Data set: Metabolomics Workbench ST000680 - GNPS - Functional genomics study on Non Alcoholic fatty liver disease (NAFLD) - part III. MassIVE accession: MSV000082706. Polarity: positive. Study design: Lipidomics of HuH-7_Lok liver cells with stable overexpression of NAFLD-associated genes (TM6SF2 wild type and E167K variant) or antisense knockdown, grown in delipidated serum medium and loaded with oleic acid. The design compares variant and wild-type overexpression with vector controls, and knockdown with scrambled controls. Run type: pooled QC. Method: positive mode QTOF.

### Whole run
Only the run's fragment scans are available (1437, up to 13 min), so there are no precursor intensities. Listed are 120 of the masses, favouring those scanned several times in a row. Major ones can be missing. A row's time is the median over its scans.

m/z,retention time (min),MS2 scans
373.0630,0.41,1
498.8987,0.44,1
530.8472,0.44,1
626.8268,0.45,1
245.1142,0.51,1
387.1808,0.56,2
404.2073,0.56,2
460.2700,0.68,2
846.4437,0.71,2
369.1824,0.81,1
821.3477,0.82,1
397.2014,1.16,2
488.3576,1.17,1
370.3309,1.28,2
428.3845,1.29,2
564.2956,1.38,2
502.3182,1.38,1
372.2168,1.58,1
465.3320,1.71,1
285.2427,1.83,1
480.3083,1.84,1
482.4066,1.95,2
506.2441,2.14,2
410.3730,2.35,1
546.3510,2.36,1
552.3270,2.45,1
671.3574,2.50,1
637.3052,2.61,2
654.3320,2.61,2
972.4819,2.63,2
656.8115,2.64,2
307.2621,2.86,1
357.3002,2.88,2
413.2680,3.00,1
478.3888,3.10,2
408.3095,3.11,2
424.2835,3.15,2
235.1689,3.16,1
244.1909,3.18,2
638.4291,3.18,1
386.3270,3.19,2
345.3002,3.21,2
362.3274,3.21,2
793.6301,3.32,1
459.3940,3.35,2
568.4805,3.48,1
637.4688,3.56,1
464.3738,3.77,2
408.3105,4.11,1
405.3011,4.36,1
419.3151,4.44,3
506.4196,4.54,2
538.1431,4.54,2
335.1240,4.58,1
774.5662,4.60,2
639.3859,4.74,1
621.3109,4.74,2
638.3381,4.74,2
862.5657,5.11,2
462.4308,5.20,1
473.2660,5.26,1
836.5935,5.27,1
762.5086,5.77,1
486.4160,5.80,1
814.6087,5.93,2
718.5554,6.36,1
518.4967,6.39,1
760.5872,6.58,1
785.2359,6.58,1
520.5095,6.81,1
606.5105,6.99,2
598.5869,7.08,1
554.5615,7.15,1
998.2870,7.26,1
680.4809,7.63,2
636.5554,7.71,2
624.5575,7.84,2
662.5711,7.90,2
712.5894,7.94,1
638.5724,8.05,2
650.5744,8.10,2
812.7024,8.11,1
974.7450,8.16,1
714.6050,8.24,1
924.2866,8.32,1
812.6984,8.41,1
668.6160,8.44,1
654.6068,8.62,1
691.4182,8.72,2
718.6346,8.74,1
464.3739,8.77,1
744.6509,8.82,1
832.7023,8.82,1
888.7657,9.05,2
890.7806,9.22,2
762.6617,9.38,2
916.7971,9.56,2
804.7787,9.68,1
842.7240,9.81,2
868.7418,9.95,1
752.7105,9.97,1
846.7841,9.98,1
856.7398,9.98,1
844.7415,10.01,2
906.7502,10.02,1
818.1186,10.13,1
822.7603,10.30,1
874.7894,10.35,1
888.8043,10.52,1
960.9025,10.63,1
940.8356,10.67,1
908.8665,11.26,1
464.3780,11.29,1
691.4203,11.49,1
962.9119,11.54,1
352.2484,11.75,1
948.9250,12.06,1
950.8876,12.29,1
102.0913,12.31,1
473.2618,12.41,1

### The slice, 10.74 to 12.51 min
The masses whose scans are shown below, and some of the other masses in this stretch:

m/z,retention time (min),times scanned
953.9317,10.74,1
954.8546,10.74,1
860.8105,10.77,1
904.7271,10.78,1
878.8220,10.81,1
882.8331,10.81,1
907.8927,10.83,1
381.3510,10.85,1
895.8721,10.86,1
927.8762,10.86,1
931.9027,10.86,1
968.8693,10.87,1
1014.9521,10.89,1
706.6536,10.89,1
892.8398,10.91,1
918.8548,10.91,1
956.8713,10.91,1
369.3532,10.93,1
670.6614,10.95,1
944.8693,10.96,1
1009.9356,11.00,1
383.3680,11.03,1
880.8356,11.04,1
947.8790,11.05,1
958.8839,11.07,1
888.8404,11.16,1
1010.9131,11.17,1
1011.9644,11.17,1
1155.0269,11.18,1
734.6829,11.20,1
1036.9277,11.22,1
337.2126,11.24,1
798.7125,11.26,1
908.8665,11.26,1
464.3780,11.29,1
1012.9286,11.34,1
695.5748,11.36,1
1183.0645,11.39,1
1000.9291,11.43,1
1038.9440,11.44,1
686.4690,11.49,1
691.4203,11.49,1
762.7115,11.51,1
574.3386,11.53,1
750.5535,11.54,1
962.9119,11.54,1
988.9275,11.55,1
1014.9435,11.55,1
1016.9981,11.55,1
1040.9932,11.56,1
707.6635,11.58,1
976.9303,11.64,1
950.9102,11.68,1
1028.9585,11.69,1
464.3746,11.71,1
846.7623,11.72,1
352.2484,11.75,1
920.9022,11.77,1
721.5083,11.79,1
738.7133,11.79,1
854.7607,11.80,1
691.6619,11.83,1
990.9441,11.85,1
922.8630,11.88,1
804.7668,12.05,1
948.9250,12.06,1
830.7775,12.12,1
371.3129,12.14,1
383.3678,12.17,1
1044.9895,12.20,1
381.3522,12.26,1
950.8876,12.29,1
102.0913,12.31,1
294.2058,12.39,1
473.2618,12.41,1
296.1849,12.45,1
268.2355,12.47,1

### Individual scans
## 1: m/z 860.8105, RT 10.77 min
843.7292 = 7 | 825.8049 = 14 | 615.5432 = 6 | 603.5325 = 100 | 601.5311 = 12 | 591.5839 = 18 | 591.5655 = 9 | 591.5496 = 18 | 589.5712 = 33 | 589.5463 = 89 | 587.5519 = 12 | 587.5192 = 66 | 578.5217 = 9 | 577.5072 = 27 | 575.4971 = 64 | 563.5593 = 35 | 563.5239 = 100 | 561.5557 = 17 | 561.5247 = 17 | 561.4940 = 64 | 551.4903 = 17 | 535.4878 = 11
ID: Ion formula C55H106NO5+; adduct and structure open. Class: Glycerolipids. A better scan would help confirm this.
Fragment ions:
  603.5325 C39H71O4+
  589.5463 C38H71NO3+•
  577.5072 C36H67NO4+•
  561.5247 C37H69O3+

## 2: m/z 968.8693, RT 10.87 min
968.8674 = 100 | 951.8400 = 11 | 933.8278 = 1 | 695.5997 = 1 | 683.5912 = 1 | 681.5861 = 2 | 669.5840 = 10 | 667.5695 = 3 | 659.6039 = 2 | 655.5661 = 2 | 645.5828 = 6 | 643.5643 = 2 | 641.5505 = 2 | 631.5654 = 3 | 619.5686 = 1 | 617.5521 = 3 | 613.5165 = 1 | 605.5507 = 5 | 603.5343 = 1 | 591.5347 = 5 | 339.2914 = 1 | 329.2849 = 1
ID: Lipid: TG 59:5 (C62H110O6, [M+NH4]+).
Fragment ions:
  968.8674 C62H114NO6+ precursor
  951.8400 C62H111O6+
  933.8278 C62H109O5+
  695.5997 C46H79O4+
  681.5861 C45H77O4+
  669.5840 C44H77O4+
  667.5695 C44H75O4+
  655.5661 C43H75O4+
  645.5828 C42H77O4+
  643.5643 C42H75O4+
  641.5505 C42H73O4+
  631.5654 C41H75O4+
  617.5521 C40H73O4+
  613.5165 C40H69O4+
  605.5507 C39H73O4+
  603.5343 C39H71O4+
  591.5347 C38H71O4+
  329.2849 C23H37O+

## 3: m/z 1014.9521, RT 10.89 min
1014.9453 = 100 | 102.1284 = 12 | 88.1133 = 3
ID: Ion formula C65H124NO6+; adduct and structure open.

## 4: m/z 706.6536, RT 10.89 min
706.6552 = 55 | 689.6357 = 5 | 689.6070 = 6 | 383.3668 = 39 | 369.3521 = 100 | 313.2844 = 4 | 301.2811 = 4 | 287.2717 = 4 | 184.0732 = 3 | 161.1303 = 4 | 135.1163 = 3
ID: Lipid: CE 21:3 (C48H80O2, [M+NH4]+). The chain is known only by its carbons and double bonds.
Fragment ions:
  706.6552 C48H84NO2+ precursor
  383.3668 C28H47+
  369.3521 C27H45+

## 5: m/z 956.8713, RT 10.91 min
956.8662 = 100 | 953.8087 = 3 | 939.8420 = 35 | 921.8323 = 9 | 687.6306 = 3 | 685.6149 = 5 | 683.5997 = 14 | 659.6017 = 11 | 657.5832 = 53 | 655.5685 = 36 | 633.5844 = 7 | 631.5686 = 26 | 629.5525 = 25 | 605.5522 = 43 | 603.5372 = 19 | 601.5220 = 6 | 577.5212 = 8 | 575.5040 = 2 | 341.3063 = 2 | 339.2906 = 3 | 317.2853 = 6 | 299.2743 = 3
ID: Lipid: TG 58:4 (C61H110O6, [M+NH4]+).
Fragment ions:
  956.8662 C61H114NO6+ precursor
  939.8420 C61H111O6+
  921.8323 C61H109O5+
  687.6306 C45H83O4+
  685.6149 C45H81O4+
  683.5997 C45H79O4+
  659.6017 C43H79O4+
  657.5832 C43H77O4+
  655.5685 C43H75O4+
  633.5844 C41H77O4+
  631.5686 C41H75O4+
  629.5525 C41H73O4+
  605.5522 C39H73O4+
  603.5372 C39H71O4+
  601.5220 C39H69O4+
  577.5212 C37H69O4+
  575.5040 C37H67O4+
  341.3063 C21H41O3+
  339.2906 C21H39O3+
  317.2853 C22H37O+
  299.2743 C22H35+

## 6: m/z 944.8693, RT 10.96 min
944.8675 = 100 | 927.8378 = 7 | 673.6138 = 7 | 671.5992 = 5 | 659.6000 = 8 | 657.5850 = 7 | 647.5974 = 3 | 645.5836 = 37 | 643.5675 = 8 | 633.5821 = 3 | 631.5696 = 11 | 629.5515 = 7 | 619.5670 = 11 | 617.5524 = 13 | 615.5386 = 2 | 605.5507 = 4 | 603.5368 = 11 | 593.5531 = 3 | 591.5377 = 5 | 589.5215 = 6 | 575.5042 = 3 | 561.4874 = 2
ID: Lipid: TG 57:3 (C60H110O6, [M+NH4]+).
Fragment ions:
  944.8675 C60H114NO6+ precursor
  927.8378 C60H111O6+
  673.6138 C44H81O4+
  671.5992 C44H79O4+
  659.6000 C43H79O4+
  657.5850 C43H77O4+
  647.5974 C42H79O4+
  645.5836 C42H77O4+
  643.5675 C42H75O4+
  633.5821 C41H77O4+
  631.5696 C41H75O4+
  629.5515 C41H73O4+
  619.5670 C40H75O4+
  617.5524 C40H73O4+
  615.5386 C40H71O4+
  605.5507 C39H73O4+
  603.5368 C39H71O4+
  593.5531 C38H73O4+
  591.5377 C38H71O4+
  589.5215 C38H69O4+
  575.5042 C37H67O4+
  561.4874 C36H65O4+

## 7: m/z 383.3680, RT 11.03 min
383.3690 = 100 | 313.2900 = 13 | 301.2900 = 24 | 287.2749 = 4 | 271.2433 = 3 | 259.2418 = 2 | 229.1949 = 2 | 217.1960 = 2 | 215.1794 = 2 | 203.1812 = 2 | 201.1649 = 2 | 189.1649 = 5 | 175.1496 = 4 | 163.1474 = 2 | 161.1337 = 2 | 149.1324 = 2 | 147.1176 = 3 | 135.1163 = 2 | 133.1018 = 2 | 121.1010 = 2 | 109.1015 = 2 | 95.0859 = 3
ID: Ion formula C28H47+; adduct and structure open. Class: Steroids and steroid derivatives.
Fragment ions:
  383.3690 C28H47+ precursor
  313.2900 C23H37+
  301.2900 C22H37+
  287.2749 C21H35+
  271.2433 C20H31+
  259.2418 C19H31+
  229.1949 C17H25+
  217.1960 C16H25+
  215.1794 C16H23+
  201.1649 C15H21+
  189.1649 C14H21+
  163.1474 C12H19+
  149.1324 C11H17+
  147.1176 C11H15+
  135.1163 C10H15+
  133.1018 C10H13+
  121.1010 C9H13+
  109.1015 C8H13+
  95.0859 C7H11+

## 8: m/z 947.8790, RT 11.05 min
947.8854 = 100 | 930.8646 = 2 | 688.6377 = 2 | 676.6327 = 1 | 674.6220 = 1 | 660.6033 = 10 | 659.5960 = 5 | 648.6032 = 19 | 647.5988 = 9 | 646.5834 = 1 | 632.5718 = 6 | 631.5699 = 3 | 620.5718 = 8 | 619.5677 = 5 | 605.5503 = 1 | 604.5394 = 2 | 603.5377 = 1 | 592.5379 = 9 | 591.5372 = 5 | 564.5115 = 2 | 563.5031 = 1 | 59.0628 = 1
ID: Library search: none. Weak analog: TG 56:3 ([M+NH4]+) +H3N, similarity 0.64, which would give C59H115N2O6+. No confident formula.

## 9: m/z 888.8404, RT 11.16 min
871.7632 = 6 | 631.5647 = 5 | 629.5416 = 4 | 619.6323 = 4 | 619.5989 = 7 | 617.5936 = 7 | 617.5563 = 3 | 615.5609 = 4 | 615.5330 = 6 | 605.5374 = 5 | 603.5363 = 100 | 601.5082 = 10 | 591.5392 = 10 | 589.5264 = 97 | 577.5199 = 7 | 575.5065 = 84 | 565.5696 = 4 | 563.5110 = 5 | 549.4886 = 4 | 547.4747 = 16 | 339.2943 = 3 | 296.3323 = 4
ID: Ion C57H110NO5+, likely [M+NH4]+ of C57H106O5; structure open.
Fragment ions:
  631.5647 C41H75O4+
  619.5989 C41H79O3+
  603.5363 C39H71O4+
  577.5199 C37H69O4+
  575.5065 C37H67O4+
  547.4747 C35H63O4+
  296.3323 C20H42N+

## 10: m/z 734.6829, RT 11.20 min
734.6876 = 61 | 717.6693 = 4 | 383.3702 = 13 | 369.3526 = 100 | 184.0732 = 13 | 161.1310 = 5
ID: Level 3: CE 23:3 | C50H84O2 | [M+NH4]+.
Fragment ions:
  734.6876 C50H88NO2+ precursor
  369.3526 C27H45+

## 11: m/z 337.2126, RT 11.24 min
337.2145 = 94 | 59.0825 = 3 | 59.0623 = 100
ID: Best ion formula, uncertain: C18H29N2O4+.

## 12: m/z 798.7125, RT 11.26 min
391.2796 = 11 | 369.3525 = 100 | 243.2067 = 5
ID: Likely the lipid CE 28:6 (C55H88O2, [M+NH4]+).
Fragment ions:
  369.3525 C27H45+

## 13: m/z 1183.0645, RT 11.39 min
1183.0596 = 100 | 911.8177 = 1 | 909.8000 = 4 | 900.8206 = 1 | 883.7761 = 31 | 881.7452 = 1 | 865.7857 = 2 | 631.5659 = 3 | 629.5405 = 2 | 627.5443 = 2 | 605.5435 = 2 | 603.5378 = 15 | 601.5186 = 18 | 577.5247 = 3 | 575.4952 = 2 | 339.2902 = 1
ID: Ion C75H140NO8+, likely [M+NH4]+ of C75H136O8; structure open. Class: Glycerolipids.
Fragment ions:
  1183.0596 C75H140NO8+ precursor
  900.8206 C54H110NO8+
  883.7761 C57H103O6+
  865.7857 C54H105O7+

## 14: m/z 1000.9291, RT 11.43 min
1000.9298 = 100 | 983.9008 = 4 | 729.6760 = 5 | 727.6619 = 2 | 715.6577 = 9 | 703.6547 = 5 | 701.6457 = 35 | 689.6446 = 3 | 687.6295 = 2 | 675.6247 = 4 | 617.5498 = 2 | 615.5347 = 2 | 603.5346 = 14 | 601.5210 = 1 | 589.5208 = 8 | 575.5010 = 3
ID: triacylglycerol; TG 61:3; C64H118O6; [M+NH4]+.
Fragment ions:
  1000.9298 C64H122NO6+ precursor
  983.9008 C64H119O6+
  729.6760 C48H89O4+
  727.6619 C48H87O4+
  715.6577 C47H87O4+
  701.6457 C46H85O4+
  689.6446 C45H85O4+
  687.6295 C45H83O4+
  675.6247 C44H83O4+
  617.5498 C40H73O4+
  615.5347 C40H71O4+
  603.5346 C39H71O4+
  601.5210 C39H69O4+
  589.5208 C38H69O4+
  575.5010 C37H67O4+

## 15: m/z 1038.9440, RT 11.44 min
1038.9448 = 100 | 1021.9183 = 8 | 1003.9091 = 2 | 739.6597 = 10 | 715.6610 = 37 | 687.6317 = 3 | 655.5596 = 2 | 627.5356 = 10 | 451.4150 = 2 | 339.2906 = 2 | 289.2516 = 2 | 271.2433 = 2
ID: Best ion formula, uncertain: C67H124NO6+.
Fragment ions:
  1038.9448 C67H124NO6+ precursor
  1021.9183 C67H121O6+
  1003.9091 C67H119O5+
  739.6597 C49H87O4+
  715.6610 C47H87O4+
  687.6317 C45H83O4+
  627.5356 C41H71O4+
  451.4150 C29H55O3+
  339.2906 C21H39O3+
  289.2516 C20H33O+
  271.2433 C20H31+

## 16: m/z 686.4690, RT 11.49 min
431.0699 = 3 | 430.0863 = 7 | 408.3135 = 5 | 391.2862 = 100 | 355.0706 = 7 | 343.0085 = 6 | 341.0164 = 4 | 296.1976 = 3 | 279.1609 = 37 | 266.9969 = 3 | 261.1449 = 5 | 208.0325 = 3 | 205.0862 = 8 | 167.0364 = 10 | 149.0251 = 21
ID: Best ion formula, uncertain: C40H64NO8+. This ion alone may not settle the call.
Fragment ions:
  408.3135 C24H42NO4+
  391.2862 C24H39O4+
  279.1609 C16H23O4+
  205.0862 C12H13O3+

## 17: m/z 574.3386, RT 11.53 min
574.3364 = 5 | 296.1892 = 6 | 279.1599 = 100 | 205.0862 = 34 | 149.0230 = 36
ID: Best ion formula, uncertain: C32H48NO8+. This ion alone may not settle the call.
Fragment ions:
  574.3364 C32H48NO8+ precursor
  279.1599 C16H23O4+
  205.0862 C12H13O3+
  149.0230 C8H5O3+

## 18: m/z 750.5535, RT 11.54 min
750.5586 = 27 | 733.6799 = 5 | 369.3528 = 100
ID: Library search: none. Candidate ion formulas, none certain: C43H76NO9+ 0.51. The first would be C43H75NO9 as [M+H]+.

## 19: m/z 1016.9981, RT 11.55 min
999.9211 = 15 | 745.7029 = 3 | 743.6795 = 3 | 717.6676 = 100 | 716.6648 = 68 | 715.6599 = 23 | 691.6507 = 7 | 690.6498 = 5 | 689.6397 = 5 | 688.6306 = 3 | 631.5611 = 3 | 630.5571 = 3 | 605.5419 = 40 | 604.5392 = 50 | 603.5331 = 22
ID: Best ion formula, uncertain: C66H130NO5+.
Fragment ions:
  717.6676 C46H87NO4+•
  716.6648 C47H88O4+•
  689.6397 C45H85O4+
  605.5419 C38H71NO4+•
  604.5392 C39H72O4+•

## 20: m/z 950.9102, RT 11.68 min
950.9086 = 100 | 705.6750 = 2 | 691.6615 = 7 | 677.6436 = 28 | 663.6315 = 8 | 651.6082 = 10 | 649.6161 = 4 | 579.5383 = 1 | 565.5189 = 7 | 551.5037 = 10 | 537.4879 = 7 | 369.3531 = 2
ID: [M+NH4]+ of TG 57:0, C60H116O6 (rule-based lipid annotation). Only the total of carbons and double bonds is known.
Fragment ions:
  950.9086 C60H120NO6+ precursor
  705.6750 C46H89O4+
  691.6615 C45H87O4+
  677.6436 C44H85O4+
  663.6315 C43H83O4+
  649.6161 C42H81O4+
  579.5383 C37H71O4+
  565.5189 C36H69O4+
  551.5037 C35H67O4+
  537.4879 C34H65O4+
  369.3531 C27H45+

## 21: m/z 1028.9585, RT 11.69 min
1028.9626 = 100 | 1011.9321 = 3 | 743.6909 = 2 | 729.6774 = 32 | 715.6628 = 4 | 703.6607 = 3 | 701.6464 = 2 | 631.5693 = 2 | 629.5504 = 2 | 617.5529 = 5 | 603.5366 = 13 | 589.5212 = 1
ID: Ion C66H126NO6+, likely [M+NH4]+ of C66H122O6; structure open.
Fragment ions:
  1028.9626 C66H126NO6+ precursor
  1011.9321 C66H123O6+
  743.6909 C49H91O4+
  729.6774 C48H89O4+
  715.6628 C47H87O4+
  703.6607 C46H87O4+
  701.6464 C46H85O4+
  631.5693 C41H75O4+
  629.5504 C41H73O4+
  617.5529 C40H73O4+
  603.5366 C39H71O4+

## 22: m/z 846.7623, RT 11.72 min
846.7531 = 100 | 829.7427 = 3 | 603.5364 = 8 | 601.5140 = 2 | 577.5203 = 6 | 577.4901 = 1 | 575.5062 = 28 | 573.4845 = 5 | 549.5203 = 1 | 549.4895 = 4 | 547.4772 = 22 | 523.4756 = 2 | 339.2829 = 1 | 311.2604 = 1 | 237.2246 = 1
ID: Ion formula C53H100NO6+; adduct and structure open.
Fragment ions:
  846.7531 C53H100NO6+ precursor
  603.5364 C39H71O4+
  577.5203 C37H69O4+
  575.5062 C37H67O4+
  573.4845 C37H65O4+
  549.4895 C35H65O4+
  523.4756 C33H63O4+

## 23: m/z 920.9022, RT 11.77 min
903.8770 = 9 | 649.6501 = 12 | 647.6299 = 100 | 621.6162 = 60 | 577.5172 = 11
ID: Best ion formula, uncertain: C59H118NO5+.
Fragment ions:
  903.8770 C59H115O5+
  649.6501 C43H85O3+
  647.6299 C43H83O3+
  621.6162 C41H81O3+

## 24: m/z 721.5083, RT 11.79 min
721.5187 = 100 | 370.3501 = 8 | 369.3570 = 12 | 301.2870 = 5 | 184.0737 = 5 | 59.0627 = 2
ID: Best ion formula, uncertain: C44H70N2O4P+. This ion alone may not settle the call.

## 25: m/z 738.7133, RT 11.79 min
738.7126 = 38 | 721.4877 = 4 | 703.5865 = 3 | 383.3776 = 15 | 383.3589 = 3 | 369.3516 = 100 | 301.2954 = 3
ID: [M+NH4]+ of CE 23:1, C50H88O2 (rule-based lipid annotation).
Fragment ions:
  738.7126 C50H92NO2+ precursor
  369.3516 C27H45+

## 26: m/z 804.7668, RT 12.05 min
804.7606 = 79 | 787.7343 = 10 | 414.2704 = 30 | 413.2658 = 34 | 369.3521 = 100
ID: A weak lead: CE 28:3, C55H94O2, [M+NH4]+.
Fragment ions:
  804.7606 C55H98NO2+ precursor
  787.7343 C55H95O2+
  369.3521 C27H45+

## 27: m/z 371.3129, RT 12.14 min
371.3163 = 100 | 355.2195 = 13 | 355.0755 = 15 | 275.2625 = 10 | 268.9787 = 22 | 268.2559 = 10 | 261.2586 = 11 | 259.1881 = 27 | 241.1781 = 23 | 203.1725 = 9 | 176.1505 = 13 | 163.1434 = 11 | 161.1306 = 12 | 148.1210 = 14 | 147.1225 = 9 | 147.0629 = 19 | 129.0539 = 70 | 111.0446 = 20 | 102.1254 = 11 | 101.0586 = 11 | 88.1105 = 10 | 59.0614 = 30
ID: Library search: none. No confident formula. Low-mass fragments fit 163.1434 C7H19N2O2+, 111.0446 C6H7O2+, 59.0614 C2H7N2+.

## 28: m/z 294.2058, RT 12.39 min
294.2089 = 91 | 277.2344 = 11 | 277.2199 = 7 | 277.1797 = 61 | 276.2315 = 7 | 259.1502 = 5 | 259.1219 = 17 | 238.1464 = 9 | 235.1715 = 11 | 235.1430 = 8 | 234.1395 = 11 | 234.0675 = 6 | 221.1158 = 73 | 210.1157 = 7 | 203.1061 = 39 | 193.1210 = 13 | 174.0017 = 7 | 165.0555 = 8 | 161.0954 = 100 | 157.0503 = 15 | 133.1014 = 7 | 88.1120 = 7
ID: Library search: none. Candidate ion formulas, none certain: C17H28NO3+ 0.73. If C17H28NO3+: assigned ions: 277.1797 C17H25O3+, 221.1158 C13H17O3+, 193.1210 C12H17O2+, 165.0555 C9H9O3+, 161.0954 C11H13O+, 133.1014 C10H13+, 88.1120 C5H14N+. Precursor loses NH3 to 277.1797.

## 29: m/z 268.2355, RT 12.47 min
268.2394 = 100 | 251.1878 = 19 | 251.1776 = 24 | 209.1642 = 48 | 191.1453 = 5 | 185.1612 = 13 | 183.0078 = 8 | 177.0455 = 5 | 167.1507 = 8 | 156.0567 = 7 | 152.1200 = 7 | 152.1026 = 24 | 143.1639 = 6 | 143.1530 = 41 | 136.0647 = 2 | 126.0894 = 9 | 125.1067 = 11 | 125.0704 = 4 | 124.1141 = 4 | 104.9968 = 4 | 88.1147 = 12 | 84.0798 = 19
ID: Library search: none. No confident formula. Low-mass fragments fit 84.0798 C5H10N+.

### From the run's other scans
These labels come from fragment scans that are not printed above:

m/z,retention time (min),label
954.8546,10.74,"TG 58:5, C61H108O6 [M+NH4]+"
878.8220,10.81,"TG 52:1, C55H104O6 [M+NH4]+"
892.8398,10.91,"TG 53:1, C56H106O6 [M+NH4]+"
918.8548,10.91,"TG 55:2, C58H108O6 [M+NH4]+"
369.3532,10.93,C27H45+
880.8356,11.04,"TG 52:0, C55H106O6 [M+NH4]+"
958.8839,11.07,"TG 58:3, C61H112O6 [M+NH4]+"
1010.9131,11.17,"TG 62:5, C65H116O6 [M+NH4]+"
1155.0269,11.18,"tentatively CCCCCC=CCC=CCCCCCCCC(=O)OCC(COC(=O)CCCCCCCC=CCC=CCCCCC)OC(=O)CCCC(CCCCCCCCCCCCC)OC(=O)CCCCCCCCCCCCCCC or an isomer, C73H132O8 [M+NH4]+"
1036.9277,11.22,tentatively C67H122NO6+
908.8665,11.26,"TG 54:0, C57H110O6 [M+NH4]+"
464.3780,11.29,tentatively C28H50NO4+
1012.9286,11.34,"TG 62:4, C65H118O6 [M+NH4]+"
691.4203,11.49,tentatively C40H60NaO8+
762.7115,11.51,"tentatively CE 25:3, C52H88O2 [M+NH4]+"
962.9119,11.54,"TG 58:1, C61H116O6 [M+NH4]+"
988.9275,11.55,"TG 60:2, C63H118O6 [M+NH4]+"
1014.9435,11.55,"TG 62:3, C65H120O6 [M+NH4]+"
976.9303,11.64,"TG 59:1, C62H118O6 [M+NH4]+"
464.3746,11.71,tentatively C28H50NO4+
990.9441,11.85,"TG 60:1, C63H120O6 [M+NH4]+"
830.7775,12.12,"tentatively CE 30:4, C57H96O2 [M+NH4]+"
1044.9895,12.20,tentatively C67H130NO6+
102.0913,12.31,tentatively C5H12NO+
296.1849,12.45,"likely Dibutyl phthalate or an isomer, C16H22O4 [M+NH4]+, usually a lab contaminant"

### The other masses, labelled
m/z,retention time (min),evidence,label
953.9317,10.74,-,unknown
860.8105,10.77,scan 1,probably C55H106NO5+
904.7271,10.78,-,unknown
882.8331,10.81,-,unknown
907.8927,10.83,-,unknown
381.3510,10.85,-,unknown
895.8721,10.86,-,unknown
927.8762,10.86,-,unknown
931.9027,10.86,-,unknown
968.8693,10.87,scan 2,"TG 59:5, C62H110O6 [M+NH4]+"
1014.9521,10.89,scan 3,C65H124NO6+
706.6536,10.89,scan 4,"CE 21:3, C48H80O2 [M+NH4]+"
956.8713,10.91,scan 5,"TG 58:4, C61H110O6 [M+NH4]+"
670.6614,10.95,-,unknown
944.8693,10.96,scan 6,"TG 57:3, C60H110O6 [M+NH4]+"
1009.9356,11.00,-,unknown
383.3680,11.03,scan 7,C28H47+
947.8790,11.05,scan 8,unknown
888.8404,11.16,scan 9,probably C57H106O5 [M+NH4]+
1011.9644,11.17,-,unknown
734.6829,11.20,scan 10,"CE 23:3, C50H84O2 [M+NH4]+"
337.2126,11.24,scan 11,tentatively C18H29N2O4+
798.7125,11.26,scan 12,"likely CE 28:6, C55H88O2 [M+NH4]+"
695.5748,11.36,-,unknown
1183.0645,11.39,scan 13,probably C75H136O8 [M+NH4]+
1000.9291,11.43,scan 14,"TG 61:3, C64H118O6 [M+NH4]+"
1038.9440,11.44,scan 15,tentatively C67H124NO6+
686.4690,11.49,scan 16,tentatively C40H64NO8+
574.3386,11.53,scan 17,tentatively C32H48NO8+
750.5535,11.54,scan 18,unknown
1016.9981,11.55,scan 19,tentatively C66H130NO5+
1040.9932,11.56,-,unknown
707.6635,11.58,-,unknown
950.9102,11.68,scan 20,"TG 57:0, C60H116O6 [M+NH4]+"
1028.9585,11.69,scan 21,probably C66H122O6 [M+NH4]+
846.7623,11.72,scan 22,C53H100NO6+
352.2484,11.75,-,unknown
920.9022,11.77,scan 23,tentatively C59H118NO5+
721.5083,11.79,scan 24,tentatively C44H70N2O4P+
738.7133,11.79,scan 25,"CE 23:1, C50H88O2 [M+NH4]+"
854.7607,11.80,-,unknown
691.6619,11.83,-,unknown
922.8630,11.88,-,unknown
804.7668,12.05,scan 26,"tentatively CE 28:3, C55H94O2 [M+NH4]+"
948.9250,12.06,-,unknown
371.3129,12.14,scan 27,unknown
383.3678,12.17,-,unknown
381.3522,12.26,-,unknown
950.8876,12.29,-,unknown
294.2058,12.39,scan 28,unknown
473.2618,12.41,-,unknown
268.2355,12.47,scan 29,unknown